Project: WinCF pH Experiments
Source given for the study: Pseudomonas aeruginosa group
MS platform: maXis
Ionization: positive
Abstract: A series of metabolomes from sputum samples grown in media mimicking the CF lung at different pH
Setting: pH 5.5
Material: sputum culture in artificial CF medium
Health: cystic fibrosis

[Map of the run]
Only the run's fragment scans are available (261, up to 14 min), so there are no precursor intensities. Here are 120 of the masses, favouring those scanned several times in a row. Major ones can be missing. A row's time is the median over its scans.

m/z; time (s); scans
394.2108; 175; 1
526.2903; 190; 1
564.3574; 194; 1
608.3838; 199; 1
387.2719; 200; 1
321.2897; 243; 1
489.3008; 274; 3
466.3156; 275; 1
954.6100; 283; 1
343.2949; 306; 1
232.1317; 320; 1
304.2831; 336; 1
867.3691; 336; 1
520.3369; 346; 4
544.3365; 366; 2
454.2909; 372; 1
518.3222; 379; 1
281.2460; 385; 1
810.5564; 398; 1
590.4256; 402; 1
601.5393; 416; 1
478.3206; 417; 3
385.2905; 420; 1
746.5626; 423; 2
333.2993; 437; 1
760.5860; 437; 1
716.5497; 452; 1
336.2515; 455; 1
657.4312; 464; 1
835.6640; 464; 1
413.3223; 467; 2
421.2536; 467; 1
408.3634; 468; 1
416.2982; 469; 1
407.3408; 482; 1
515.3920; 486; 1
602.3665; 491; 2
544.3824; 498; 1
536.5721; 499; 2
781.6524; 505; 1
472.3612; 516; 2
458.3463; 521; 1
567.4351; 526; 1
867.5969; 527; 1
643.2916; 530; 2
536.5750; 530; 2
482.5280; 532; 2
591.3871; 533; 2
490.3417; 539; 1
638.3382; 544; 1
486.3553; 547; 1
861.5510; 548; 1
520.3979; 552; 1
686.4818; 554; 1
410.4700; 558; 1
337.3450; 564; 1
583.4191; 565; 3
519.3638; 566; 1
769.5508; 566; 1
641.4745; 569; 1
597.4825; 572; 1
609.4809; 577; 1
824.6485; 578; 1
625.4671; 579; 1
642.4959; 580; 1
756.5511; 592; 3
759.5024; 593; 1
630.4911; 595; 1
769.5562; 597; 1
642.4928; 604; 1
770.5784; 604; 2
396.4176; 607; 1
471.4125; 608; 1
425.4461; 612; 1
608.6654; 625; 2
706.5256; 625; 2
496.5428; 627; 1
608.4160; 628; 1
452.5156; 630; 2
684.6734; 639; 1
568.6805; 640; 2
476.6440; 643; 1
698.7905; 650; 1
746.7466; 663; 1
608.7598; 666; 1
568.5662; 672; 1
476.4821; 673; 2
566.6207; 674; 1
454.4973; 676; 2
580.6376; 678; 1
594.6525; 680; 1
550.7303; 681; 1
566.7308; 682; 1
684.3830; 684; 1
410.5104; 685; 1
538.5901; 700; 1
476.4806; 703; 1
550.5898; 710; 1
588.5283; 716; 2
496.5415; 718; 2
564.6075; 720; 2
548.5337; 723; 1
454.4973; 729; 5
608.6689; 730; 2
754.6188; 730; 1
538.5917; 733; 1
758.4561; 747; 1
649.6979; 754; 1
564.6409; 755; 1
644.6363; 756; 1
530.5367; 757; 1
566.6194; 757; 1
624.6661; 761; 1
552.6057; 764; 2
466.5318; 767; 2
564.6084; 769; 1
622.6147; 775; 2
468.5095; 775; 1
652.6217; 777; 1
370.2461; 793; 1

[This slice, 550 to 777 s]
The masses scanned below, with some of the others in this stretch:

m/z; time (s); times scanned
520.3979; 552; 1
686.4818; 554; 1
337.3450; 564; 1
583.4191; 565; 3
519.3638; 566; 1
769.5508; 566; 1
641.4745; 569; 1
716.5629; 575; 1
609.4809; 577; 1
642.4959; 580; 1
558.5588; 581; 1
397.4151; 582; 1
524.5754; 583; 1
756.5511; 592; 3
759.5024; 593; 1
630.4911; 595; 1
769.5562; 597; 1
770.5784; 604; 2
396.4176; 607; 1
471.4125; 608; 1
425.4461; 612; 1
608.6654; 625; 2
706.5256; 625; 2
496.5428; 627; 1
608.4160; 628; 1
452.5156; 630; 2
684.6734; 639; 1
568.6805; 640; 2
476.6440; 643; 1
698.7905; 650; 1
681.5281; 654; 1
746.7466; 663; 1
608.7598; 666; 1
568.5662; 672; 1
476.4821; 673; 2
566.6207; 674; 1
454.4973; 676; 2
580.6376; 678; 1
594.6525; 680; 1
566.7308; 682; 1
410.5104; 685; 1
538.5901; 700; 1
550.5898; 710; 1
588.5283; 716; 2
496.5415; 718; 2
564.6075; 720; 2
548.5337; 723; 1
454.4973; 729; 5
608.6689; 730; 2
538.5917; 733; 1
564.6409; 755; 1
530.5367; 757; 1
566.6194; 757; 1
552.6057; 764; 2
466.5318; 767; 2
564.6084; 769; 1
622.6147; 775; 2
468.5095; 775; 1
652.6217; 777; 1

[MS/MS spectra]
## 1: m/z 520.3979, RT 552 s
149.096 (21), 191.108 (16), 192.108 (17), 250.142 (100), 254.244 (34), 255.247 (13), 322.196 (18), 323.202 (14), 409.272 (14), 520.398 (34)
Fragments with one fitting formula: 149.096 C10H13O+. No confident formula. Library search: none.

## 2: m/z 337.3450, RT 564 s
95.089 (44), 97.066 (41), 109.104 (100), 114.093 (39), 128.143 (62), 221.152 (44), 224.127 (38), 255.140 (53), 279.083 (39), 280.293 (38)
Fragments with one fitting formula: 128.143 C8H18N+. No confident formula. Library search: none.

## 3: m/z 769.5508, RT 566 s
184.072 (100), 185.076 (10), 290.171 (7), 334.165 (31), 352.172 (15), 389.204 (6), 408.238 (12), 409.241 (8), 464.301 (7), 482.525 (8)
Ion formula probably C42H78N2O8P+. (p = 0.62).
Fragment ions: 184.072 C5H15NO4P+; 334.165 C18H24NO5+

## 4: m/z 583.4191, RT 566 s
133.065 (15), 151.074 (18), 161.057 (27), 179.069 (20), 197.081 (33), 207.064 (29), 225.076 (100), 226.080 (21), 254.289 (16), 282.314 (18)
Ion formula probably C33H59O8+. This ion alone may not settle the call. (p = 0.56).
Fragment ions: 133.065 C9H9O+; 179.069 C10H11O3+; 197.081 C10H13O4+; 225.076 C11H13O5+

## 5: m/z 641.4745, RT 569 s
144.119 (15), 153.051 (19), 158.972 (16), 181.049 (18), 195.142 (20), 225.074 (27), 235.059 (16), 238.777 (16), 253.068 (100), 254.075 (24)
Ion formula probably C35H65N2O8+. This ion alone may not settle the call.

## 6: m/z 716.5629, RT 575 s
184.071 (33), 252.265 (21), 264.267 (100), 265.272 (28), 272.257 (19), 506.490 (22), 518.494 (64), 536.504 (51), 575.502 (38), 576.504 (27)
No confident formula. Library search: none. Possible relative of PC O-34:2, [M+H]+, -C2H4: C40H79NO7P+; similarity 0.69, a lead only.

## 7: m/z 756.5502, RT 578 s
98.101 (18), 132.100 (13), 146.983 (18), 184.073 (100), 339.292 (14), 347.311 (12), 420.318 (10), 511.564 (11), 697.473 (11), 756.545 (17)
Ion formula probably C42H79NO8P+. (p = 0.58).
Fragment ions: 146.983 C4H4O4P+; 184.073 C5H15NO4P+; 339.292 C24H37N+•; 756.545 C42H79NO8P+ precursor

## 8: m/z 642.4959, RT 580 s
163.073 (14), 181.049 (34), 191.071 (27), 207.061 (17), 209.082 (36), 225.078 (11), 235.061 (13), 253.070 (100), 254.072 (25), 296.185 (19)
No confident formula. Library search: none.

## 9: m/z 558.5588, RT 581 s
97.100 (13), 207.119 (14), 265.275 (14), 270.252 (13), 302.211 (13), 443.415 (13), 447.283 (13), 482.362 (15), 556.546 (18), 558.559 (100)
Ion formula probably C36H73NNaO+. This ion alone may not settle the call.

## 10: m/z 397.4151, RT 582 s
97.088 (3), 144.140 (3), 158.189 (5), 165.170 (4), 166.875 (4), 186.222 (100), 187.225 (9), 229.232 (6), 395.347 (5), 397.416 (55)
Ion formula probably C25H53N2O+. (p = 0.60).
Fragment ions: 186.222 C12H28N+; 397.416 C25H53N2O+ precursor
Possible structures for C25H52N2O [M+H]+ (probability): 18% 1,3-didodecylurea, CCCCCCCCCCCCNC(=O)NCCCCCCCCCCCC; 82% something else

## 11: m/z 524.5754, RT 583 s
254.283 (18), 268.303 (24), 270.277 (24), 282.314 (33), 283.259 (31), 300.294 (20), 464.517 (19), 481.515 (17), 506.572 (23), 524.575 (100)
Ion formula probably C35H74NO+. Some main peaks are unassigned, so the spectrum may be mixed.

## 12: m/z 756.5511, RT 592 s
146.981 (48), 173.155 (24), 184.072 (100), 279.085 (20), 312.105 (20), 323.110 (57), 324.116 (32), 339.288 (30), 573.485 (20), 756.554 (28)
Ion formula probably C42H79NO8P+. A better scan would help confirm this.

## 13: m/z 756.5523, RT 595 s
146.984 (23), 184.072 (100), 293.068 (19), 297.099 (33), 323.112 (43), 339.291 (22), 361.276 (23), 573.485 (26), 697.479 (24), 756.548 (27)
Ion formula probably C42H79NO8P+.

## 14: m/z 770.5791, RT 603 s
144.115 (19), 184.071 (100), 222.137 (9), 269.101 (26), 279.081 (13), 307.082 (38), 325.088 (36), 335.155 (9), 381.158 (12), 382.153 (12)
No confident formula. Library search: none.

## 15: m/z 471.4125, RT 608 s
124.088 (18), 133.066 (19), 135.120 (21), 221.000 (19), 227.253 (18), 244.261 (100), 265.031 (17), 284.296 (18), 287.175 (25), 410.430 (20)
No confident formula. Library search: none.

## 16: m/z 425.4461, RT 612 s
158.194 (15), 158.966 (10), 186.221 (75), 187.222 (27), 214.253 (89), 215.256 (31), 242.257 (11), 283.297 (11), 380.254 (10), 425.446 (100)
Ion formula probably C27H57N2O+.

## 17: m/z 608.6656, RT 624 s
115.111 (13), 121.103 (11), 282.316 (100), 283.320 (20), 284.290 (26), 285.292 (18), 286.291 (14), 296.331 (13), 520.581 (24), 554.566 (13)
Ion formula probably C41H86NO+. A better scan would help confirm this. Some main peaks are unassigned, so the spectrum may be mixed.

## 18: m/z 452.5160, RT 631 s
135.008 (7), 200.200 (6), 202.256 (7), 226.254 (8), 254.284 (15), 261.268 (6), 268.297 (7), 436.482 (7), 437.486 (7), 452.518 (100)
Ion formula probably C31H66N+. A better scan would help confirm this.

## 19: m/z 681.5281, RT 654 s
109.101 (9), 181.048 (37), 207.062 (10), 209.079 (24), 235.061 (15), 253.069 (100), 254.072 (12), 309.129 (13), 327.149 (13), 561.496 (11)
Ion formula probably C40H73O8+. This ion alone may not settle the call.

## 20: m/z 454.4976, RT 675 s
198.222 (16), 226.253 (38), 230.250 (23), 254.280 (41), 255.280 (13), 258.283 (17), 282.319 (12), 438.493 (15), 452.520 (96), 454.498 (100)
Composition C30H64NO+; not identified further. A better scan would help confirm this.

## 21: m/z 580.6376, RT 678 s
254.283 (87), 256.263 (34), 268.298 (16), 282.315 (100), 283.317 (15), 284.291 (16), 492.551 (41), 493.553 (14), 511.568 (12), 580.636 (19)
Ion formula probably C39H82NO+. (p = 0.67).
Fragment ions: 254.283 C17H36N+; 256.263 C16H34NO+; 268.298 C18H38N+; 282.315 C19H40N+; 492.551 C34H70N+ loss of C5H12O; 580.636 C39H82NO+ precursor

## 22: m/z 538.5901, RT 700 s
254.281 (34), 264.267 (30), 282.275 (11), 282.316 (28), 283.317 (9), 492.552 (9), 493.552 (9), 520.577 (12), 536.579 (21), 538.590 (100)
Ion formula probably C36H76NO+. A better scan would help confirm this.

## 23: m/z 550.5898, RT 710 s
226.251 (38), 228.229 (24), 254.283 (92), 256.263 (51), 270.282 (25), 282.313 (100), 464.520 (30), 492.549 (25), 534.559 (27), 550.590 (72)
No confident formula. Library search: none.

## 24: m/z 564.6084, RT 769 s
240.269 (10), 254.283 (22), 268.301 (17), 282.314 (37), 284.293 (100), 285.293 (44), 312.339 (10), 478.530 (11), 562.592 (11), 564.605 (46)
Ion formula probably C38H78NO+. (p = 0.80).
Fragment ions: 240.269 C16H34N+; 254.283 C17H36N+; 268.301 C18H38N+; 282.314 C19H40N+; 284.293 C18H38NO+; 564.605 C38H78NO+ precursor

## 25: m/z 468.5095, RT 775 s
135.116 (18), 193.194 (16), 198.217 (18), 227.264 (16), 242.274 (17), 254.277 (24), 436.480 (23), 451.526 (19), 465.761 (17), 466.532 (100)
Fragments with one fitting formula: 135.116 C10H15+. No confident formula. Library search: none.

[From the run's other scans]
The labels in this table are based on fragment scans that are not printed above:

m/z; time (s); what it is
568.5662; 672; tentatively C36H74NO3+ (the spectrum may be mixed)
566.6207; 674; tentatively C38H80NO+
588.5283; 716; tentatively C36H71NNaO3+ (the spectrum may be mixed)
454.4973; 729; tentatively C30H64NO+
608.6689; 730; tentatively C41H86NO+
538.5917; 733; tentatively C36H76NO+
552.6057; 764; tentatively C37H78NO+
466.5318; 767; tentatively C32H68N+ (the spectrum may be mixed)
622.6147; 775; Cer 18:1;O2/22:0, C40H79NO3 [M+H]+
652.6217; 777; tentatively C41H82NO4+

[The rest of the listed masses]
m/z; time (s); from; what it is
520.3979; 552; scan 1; no label
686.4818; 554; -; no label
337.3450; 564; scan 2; no label
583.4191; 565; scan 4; tentatively C33H59O8+
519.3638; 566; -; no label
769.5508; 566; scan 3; tentatively C42H78N2O8P+
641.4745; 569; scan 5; tentatively C35H65N2O8+
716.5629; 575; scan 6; no label
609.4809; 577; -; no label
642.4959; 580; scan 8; no label
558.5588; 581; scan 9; tentatively C36H73NNaO+
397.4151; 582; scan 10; tentatively C25H53N2O+
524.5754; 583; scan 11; tentatively C35H74NO+ (the spectrum may be mixed)
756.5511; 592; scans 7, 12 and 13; tentatively C42H79NO8P+
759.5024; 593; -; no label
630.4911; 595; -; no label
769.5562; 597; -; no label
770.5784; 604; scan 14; no label
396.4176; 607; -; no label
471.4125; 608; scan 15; no label
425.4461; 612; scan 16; tentatively C27H57N2O+
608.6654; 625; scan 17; tentatively C41H86NO+ (the spectrum may be mixed)
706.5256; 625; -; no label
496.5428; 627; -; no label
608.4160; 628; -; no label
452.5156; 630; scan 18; tentatively C31H66N+
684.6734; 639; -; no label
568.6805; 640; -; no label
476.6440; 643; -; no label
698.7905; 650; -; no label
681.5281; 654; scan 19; tentatively C40H73O8+
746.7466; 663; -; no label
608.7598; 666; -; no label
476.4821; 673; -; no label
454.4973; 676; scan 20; probably C30H64NO+
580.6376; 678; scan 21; tentatively C39H82NO+
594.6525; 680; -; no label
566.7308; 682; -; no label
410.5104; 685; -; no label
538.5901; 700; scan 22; tentatively C36H76NO+
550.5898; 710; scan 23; no label
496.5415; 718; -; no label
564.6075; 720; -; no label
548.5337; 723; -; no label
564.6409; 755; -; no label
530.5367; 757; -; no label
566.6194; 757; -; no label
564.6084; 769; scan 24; tentatively C38H78NO+
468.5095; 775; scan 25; no label